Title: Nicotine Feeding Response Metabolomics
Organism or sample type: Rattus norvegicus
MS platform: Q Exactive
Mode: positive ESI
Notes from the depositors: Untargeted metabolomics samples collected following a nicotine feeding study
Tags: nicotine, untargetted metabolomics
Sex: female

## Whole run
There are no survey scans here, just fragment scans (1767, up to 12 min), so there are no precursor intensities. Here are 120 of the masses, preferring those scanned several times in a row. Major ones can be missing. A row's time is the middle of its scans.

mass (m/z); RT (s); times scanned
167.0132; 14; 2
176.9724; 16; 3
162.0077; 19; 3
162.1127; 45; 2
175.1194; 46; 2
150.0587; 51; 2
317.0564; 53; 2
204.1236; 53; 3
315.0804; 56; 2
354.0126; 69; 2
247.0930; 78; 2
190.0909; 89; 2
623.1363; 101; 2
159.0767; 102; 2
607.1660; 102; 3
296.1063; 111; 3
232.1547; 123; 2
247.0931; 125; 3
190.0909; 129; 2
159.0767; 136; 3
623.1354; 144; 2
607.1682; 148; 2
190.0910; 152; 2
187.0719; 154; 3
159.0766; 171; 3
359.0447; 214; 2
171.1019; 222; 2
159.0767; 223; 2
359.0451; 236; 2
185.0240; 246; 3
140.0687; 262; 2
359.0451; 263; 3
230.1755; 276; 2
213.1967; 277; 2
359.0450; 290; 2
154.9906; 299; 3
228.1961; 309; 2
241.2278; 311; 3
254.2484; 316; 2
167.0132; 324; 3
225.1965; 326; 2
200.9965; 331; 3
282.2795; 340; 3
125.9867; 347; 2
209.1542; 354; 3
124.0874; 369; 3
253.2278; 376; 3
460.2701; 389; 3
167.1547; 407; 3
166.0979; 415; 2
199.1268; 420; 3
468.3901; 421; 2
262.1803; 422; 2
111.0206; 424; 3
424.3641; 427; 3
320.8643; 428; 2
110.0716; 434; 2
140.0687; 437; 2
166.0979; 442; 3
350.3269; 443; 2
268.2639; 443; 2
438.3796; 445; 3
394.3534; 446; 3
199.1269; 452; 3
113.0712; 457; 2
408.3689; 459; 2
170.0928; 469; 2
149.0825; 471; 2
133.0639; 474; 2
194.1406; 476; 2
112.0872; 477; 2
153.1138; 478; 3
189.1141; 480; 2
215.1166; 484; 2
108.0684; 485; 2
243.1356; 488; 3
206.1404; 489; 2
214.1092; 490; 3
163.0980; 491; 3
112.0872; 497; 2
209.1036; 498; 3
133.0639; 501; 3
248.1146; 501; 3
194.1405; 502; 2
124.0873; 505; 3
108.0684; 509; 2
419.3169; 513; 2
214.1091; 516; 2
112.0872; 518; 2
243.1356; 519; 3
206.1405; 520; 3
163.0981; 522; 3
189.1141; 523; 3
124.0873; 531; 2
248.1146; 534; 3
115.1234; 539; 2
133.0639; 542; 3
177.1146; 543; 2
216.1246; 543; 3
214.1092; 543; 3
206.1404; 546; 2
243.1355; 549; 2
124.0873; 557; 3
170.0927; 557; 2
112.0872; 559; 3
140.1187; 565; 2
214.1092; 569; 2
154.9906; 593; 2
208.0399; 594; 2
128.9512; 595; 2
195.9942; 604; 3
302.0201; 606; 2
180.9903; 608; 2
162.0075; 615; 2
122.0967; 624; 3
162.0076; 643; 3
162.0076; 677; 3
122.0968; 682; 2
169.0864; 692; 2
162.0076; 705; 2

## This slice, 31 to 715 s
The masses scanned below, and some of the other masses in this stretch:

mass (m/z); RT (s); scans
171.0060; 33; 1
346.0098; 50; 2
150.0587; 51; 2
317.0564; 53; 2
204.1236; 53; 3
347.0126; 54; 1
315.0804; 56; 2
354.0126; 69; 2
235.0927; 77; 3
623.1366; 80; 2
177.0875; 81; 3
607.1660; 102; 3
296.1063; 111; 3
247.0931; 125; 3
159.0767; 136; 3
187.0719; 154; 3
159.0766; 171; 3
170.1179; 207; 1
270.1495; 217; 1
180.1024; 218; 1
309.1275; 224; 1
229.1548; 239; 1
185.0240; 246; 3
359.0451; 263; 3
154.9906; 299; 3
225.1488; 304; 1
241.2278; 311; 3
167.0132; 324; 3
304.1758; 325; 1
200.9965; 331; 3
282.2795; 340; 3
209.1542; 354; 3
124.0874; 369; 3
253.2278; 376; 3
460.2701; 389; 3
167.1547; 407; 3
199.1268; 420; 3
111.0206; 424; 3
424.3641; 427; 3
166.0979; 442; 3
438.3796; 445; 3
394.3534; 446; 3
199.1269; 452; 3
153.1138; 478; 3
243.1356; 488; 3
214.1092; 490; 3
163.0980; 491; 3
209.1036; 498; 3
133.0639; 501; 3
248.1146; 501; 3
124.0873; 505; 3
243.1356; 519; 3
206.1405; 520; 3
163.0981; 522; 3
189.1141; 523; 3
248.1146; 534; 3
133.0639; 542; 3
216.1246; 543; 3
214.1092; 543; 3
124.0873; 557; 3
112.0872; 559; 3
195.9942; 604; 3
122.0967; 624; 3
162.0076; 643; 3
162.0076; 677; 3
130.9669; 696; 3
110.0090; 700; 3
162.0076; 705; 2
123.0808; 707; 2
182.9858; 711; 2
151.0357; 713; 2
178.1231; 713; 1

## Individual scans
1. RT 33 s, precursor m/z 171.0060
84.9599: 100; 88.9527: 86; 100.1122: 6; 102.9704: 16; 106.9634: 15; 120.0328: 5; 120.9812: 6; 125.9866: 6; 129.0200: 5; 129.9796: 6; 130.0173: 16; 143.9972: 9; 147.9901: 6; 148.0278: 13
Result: Likely inorganic or metal-containing ion.

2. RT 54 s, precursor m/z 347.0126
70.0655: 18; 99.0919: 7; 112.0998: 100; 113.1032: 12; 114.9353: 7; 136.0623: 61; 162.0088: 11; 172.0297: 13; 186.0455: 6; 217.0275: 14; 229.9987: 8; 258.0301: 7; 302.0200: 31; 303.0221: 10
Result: By mass alone: 136.0623 C5H6N5+, 99.0919 C5H11N2+, 70.0655 C4H8N+. No confident formula. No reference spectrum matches.

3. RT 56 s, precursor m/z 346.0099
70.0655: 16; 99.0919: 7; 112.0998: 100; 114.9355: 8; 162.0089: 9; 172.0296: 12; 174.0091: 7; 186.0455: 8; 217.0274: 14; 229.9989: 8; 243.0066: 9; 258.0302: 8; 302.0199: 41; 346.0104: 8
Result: Neutral losses: CO2 to 302.0199. By mass alone: 99.0919 C5H11N2+, 70.0655 C4H8N+. No confident formula. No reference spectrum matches.

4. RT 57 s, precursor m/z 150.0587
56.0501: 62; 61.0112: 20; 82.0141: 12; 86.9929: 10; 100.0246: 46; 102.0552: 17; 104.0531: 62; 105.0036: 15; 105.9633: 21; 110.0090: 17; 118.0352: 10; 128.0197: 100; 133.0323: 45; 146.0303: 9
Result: Composition C5H12NO2S+; not identified further. Some main peaks are unassigned, so the spectrum may be mixed.

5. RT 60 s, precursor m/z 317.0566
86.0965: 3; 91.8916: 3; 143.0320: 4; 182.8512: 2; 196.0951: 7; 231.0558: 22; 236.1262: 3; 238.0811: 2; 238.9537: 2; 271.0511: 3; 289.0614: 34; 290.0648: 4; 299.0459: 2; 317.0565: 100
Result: Neutral losses: CO to 289.0614, C3H2O3 to 231.0558. By mass alone: 86.0965 C5H12N+. Ranked ion formulas (unconfirmed): C13H14N2NaO4S+ 0.12. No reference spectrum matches.

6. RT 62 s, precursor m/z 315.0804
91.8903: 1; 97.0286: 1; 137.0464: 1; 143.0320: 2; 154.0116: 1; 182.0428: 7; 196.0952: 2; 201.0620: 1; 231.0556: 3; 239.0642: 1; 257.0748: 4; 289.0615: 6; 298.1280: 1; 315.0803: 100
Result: Likely EDTA, O=C(O)CN(CCN(CC(=O)O)CC(=O)O)CC(=O)O (C10H16N2O8, [M+Na]+). Class: Carboxylic acids and derivatives.
Assigned peaks:
  97.0286 C5H5O2+
  143.0320 C4H8NaO4+ (loss of C6H8N2O4)
  154.0116 C4H5NNaO4+ (loss of C6H11NO4)
  182.0428 C6H9NNaO4+ (loss of C4H7NO4)
  196.0952 C8H15NNaO3+ (loss of C2HNO5)
  239.0642 C8H12N2NaO5+ (loss of C2H4O3)
  257.0748 C8H14N2NaO6+ (loss of C2H2O2)
  315.0803 C10H16N2NaO8+ (precursor)
Candidates for C10H16N2O8 [M+Na]+, with the chance of each:
  EDTA, O=C(O)CN(CCN(CC(=O)O)CC(=O)O)CC(=O)O (0.71)
  O=CC(O)N(CCN(CC(=O)O)CC(=O)O)CC(=O)O (0.09)
  C=COON(CCN(CC(=O)O)CC(=O)O)OOC=C (0.04)
  C=C(OO)N(CCN(CC(=O)O)CC(=O)O)C(=C)OO (0.03)
  O=COCN(CCN(CC(=O)O)CC(=O)O)CC(=O)O (0.03)
  other (0.10)

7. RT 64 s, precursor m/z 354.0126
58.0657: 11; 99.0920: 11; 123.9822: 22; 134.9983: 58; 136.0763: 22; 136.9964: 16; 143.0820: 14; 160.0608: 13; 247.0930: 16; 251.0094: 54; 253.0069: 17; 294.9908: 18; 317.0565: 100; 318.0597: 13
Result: Reads as iron adduct ion (FeC10H15N2O7Na+).

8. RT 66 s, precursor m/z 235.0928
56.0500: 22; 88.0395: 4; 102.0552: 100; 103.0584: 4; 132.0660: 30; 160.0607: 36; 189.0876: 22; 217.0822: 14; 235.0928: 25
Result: Likely Ethylenediaminetriacetic acid, O=C(O)CNCCN(CC(=O)O)CC(=O)O (C8H14N2O6, [M+H]+).
Assigned peaks:
  56.0500 C3H6N+ (loss of C5H9NO6)
  88.0395 C3H6NO2+ (loss of C5H9NO4)
  102.0552 C4H8NO2+ from *CCNCC(=O)O
  132.0660 C5H10NO3+ (loss of C3H5NO3)
  160.0607 C6H10NO4+ from *CCN(CC(=O)O)CC(=O)O
  189.0876 C7H13N2O4+ (loss of CH2O2)
  217.0822 C8H13N2O5+ (loss of H2O)
  235.0928 C8H15N2O6+ (precursor)
Candidates for C8H14N2O6 [M+H]+, with the chance of each:
  Ethylenediaminetriacetic acid, O=C(O)CNCCN(CC(=O)O)CC(=O)O (0.71)
  other (0.29)

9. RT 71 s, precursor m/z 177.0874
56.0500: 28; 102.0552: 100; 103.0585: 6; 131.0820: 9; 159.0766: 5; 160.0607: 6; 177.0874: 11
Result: Likely Ethylenediaminediacetic acid, O=C(O)CNCCNCC(=O)O (C6H12N2O4, [M+H]+). Class: Carboxylic acids and derivatives.
Assigned peaks:
  56.0500 C3H6N+ (loss of C3H7NO4)
  102.0552 C4H8NO2+ from *CCNCC(=O)O
  131.0820 C5H11N2O2+ (loss of CH2O2)
  159.0766 C6H11N2O3+ (loss of H2O)
  160.0607 C6H10NO4+ (loss of NH3)
  177.0874 C6H13N2O4+ (precursor)
Candidates for C6H12N2O4 [M+H]+, with the chance of each:
  Ethylenediaminediacetic acid, O=C(O)CNCCNCC(=O)O (0.72)
  2-[2-aminoethyl(carboxymethyl)amino]acetic acid, NCCN(CC(=O)O)CC(=O)O (0.11)
  other (0.17)

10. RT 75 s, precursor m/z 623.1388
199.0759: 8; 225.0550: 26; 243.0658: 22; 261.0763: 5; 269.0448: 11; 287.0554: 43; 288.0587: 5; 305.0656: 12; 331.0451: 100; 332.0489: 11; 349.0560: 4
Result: Ranked ion formulas (unconfirmed): C31H27O14+ 0.37; C29H28NaO14+ 0.21. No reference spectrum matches.

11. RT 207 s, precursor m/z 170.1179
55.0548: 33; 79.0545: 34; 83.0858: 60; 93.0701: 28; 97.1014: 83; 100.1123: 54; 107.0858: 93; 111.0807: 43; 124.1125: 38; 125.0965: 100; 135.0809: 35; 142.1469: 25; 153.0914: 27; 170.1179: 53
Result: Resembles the [M+H-H2O]+ spectrum of Azelaic acid (O=C(O)CCCCCCCC(=O)O, m/z 171.1016); the precursor differs by +HN -O. 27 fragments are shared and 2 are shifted. Ion formula C9H16NO2+. The scaffold is a hypothesis.
Assigned peaks:
  55.0548 C4H7+ (loss of C5H9NO2)
  79.0545 C6H7+ (loss of C3H9NO2)
  83.0858 C6H11+ (loss of C3H5NO2)
  93.0701 C7H9+ (loss of C2H7NO2)
  97.1014 C7H13+ (loss of C2H3NO2)
  100.1123 C6H14N+ (loss of C3H2O2)
  107.0858 C8H11+ (loss of CH5NO2)
  111.0807 C7H11O+ (loss of C2H5NO)
  124.1125 C8H14N+ (loss of CH2O2)
  125.0965 C8H13O+ (loss of CH3NO)
  135.0809 C9H11O+ (loss of H2O + NH3)
  153.0914 C9H13O2+ (loss of NH3)
  170.1179 C9H16NO2+ (precursor)

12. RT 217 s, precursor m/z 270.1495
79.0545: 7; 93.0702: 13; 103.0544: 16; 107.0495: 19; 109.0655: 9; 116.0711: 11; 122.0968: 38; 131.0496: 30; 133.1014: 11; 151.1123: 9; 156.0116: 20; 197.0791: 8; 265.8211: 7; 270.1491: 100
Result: C17H20NO2+; most likely C17H19NO2 as [M+H]+. No structure assigned.
Assigned peaks:
  79.0545 C6H7+ (loss of C11H13NO2)
  93.0702 C7H9+ (loss of C10H11NO2)
  103.0544 C8H7+ (loss of C9H13NO2)
  107.0495 C7H7O+ (loss of C10H13NO)
  109.0655 C7H9O+ (loss of C10H11NO)
  116.0711 C5H10NO2+ (loss of C12H10)
  122.0968 C8H12N+ (loss of C9H8O2)
  131.0496 C9H7O+ (loss of C8H13NO)
  133.1014 C10H13+ (loss of C7H7NO2)
  151.1123 C10H15O+ (loss of C7H5NO)
  270.1491 C17H20NO2+ (precursor)

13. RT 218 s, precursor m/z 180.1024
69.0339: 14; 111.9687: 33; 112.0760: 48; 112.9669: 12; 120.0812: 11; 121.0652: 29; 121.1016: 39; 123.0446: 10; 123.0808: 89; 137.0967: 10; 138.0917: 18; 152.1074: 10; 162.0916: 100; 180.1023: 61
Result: C10H14NO2+; most likely C10H13NO2 as [M+H]+. No structure assigned.
Assigned peaks:
  69.0339 C4H5O+ (loss of C6H9NO)
  112.0760 C6H10NO+ (loss of C4H4O)
  120.0812 C8H10N+ (loss of C2H4O2)
  121.0652 C8H9O+ (loss of C2H5NO)
  121.1016 C9H13+ (loss of CHNO2)
  123.0446 C7H7O2+ (loss of C3H7N)
  123.0808 C8H11O+ (loss of C2H3NO)
  137.0967 C9H13O+ (loss of HNCO)
  138.0917 C8H12NO+ (loss of C2H2O)
  152.1074 C9H14NO+ (loss of CO)
  162.0916 C10H12NO+ (loss of H2O)
  180.1023 C10H14NO2+ (precursor)

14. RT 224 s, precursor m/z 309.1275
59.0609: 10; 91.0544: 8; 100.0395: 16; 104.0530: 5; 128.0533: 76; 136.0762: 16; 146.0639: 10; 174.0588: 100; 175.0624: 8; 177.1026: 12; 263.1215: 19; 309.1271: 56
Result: Likely benzylpenilloic acid, CC1(C)SC(CNC(=O)Cc2ccccc2)NC1C(=O)O (C15H20N2O3S, [M+H]+).
Assigned peaks:
  59.0609 C2H7N2+
  91.0544 C7H7+ benzyl/tropylium
  100.0395 C4H6NO2+
  104.0530 C4H10NS+
  128.0533 C6H10NS+ (loss of C9H11NO3)
  136.0762 C8H10NO+ from *NC(=O)Cc1ccccc1
  146.0639 C6H12NOS+ (loss of C9H9NO2)
  174.0588 C7H12NO2S+ from *CC1NC(C(=O)O)C(C)(C)S1
  177.1026 C10H13N2O+ (loss of C5H8O2S)
  263.1215 C14H19N2OS+ (loss of CH2O2)
  309.1271 C15H21N2O3S+ (precursor)
Candidates for C15H20N2O3S [M+H]+, with the chance of each:
  benzylpenilloic acid, CC1(C)SC(CNC(=O)Cc2ccccc2)NC1C(=O)O (0.77)
  other (0.23)

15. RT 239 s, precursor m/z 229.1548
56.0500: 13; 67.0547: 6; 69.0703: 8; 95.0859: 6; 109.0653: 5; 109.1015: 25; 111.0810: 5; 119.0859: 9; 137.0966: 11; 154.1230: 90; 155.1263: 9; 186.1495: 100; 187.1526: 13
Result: C11H21N2O3+; most likely C11H20N2O3 as [M+H]+. No structure assigned.
Assigned peaks:
  56.0500 C3H6N+ (loss of C8H15NO3)
  67.0547 C5H7+ (loss of C6H14N2O3)
  69.0703 C5H9+ (loss of C6H12N2O3)
  95.0859 C7H11+ (loss of C4H10N2O3)
  109.0653 C7H9O+ (loss of C4H12N2O2)
  109.1015 C8H13+ (loss of C3H8N2O3)
  111.0810 C7H11O+ (loss of C4H10N2O2)
  119.0859 C9H11+
  137.0966 C9H13O+ (loss of C2H8N2O2)
  154.1230 C9H16NO+ (loss of C2H5NO2)
  186.1495 C10H20NO2+ (loss of HNCO)
Candidates for C11H20N2O3 [M+H]+, with the chance of each:
  Desthiobiotin methyl ester, COC(=O)CCCCCC1NC(=O)NC1C (0.30)
  other (0.70)

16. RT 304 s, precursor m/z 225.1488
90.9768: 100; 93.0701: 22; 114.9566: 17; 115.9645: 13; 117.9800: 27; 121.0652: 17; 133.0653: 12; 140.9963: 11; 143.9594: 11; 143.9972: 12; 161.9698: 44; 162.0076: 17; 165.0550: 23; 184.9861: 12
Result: Ion formula probably C13H21O3+. Some main peaks are unassigned, so the spectrum may be mixed.

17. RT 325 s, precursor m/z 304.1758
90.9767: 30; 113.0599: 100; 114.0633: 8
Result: Tentatively C=C(C)C(=O)OCCOCCOCCOC(=O)C(=C)C (C14H22O6, [M+NH4]+).
Assigned peaks:
  113.0599 C6H9O2+ (loss of C8H17NO4)
Candidates for C14H22O6 [M+NH4]+, with the chance of each:
  C=C(C)C(=O)OCCOCCOCCOC(=O)C(=C)C (0.50)
  C=C(C)C(=O)OC(C)OC(C)OC(C)OC(=O)C(=C)C (0.03)
  other (0.47)

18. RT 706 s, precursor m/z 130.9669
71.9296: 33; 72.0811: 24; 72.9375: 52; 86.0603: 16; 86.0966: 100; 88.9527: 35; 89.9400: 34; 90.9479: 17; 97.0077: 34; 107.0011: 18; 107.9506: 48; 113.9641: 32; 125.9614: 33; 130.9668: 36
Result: Reads as iron adduct ion (FeC2H5NO2+).

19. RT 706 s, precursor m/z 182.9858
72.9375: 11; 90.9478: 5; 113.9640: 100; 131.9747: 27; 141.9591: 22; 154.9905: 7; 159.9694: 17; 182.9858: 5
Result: Likely inorganic or metal-containing ion.

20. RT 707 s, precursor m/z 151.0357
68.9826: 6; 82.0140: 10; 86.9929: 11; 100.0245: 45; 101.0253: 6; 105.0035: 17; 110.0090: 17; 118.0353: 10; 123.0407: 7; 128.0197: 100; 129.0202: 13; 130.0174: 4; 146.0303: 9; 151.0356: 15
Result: Reads as magnesium adduct ion (MgC5H7N2O2+).

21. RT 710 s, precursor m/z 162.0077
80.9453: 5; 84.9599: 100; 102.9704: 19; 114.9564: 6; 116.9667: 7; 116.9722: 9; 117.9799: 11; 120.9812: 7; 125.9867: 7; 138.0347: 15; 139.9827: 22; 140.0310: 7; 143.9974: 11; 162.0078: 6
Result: Likely inorganic or metal-containing ion.

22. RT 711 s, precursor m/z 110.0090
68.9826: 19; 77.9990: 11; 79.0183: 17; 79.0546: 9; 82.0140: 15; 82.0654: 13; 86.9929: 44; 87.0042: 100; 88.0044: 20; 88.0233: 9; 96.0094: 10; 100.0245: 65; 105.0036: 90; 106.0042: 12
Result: Reads as magnesium adduct ion (MgC3H4NO2+).

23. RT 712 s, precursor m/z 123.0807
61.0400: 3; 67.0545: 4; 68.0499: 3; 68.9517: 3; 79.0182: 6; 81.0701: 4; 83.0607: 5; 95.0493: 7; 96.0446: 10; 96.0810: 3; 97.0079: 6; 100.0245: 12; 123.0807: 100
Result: C8H11O+; most likely C8H10O as [M+H]+. No structure assigned.

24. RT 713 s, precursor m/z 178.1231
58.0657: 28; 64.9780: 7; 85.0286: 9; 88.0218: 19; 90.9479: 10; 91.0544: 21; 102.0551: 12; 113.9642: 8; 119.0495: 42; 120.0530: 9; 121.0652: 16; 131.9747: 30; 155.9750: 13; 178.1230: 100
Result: Composition C11H16NO+; not identified further.

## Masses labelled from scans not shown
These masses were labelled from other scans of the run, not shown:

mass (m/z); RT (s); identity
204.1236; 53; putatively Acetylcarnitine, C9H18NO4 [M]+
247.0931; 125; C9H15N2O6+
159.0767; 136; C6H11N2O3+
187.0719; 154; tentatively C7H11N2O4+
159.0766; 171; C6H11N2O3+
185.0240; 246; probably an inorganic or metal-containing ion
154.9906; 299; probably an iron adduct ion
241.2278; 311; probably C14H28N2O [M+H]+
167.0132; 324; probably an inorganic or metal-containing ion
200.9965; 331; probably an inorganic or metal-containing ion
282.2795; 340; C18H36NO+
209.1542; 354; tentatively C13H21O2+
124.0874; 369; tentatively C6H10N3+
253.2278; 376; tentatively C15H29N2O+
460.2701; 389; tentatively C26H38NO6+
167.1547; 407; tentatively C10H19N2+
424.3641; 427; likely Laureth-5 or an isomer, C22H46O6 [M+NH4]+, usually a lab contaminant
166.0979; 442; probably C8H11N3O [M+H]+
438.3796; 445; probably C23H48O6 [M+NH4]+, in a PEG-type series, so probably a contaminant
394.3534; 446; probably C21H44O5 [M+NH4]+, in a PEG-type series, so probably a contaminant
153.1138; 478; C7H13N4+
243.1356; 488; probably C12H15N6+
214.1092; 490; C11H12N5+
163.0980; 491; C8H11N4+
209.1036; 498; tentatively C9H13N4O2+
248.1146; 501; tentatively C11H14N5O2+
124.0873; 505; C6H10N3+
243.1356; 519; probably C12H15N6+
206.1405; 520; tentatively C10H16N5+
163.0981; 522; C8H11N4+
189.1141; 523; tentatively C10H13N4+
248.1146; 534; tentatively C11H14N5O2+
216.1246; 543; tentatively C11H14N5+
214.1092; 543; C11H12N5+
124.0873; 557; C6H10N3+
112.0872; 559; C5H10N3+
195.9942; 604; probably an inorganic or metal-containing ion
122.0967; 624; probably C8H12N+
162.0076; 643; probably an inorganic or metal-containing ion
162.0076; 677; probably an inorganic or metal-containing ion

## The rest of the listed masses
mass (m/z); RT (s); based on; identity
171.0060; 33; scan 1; probably an inorganic or metal-containing ion
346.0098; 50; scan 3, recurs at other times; no label (perhaps background, or a peak's tail)
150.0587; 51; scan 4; probably C5H12NO2S+ (the spectrum may be mixed)
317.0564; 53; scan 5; no label
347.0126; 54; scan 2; no label
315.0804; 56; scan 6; likely EDTA, C10H16N2O8 [M+Na]+, usually a lab contaminant
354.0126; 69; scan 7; probably an iron adduct ion
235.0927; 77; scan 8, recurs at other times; likely Ethylenediaminetriacetic acid, C8H14N2O6 [M+H]+ (perhaps background, or a peak's tail)
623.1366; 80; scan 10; no label
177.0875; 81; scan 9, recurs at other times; likely Ethylenediaminediacetic acid, C6H12N2O4 [M+H]+ (perhaps background, or a peak's tail)
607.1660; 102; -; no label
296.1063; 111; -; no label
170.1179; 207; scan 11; C9H16NO2+
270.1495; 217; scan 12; probably C17H19NO2 [M+H]+
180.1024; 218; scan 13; probably C10H13NO2 [M+H]+
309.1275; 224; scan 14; likely benzylpenilloic acid, C15H20N2O3S [M+H]+
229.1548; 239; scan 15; probably C11H20N2O3 [M+H]+
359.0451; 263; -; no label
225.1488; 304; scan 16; tentatively C13H21O3+ (the spectrum may be mixed)
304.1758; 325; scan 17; tentatively C=C(C)C(=O)OCCOCCOCCOC(=O)C(=C)C, C14H22O6 [M+NH4]+, usually a lab contaminant
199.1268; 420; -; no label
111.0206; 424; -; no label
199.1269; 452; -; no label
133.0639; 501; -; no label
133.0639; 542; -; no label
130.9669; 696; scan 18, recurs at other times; probably an iron adduct ion (perhaps background, or a peak's tail)
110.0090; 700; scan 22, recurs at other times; probably a magnesium adduct ion (perhaps background, or a peak's tail)
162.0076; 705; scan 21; probably an inorganic or metal-containing ion
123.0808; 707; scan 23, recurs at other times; probably C8H10O [M+H]+ (perhaps background, or a peak's tail)
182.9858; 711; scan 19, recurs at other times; probably an inorganic or metal-containing ion (perhaps background, or a peak's tail)
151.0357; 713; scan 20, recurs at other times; probably a magnesium adduct ion (perhaps background, or a peak's tail)
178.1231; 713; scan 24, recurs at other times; probably C11H16NO+ (perhaps background, or a peak's tail)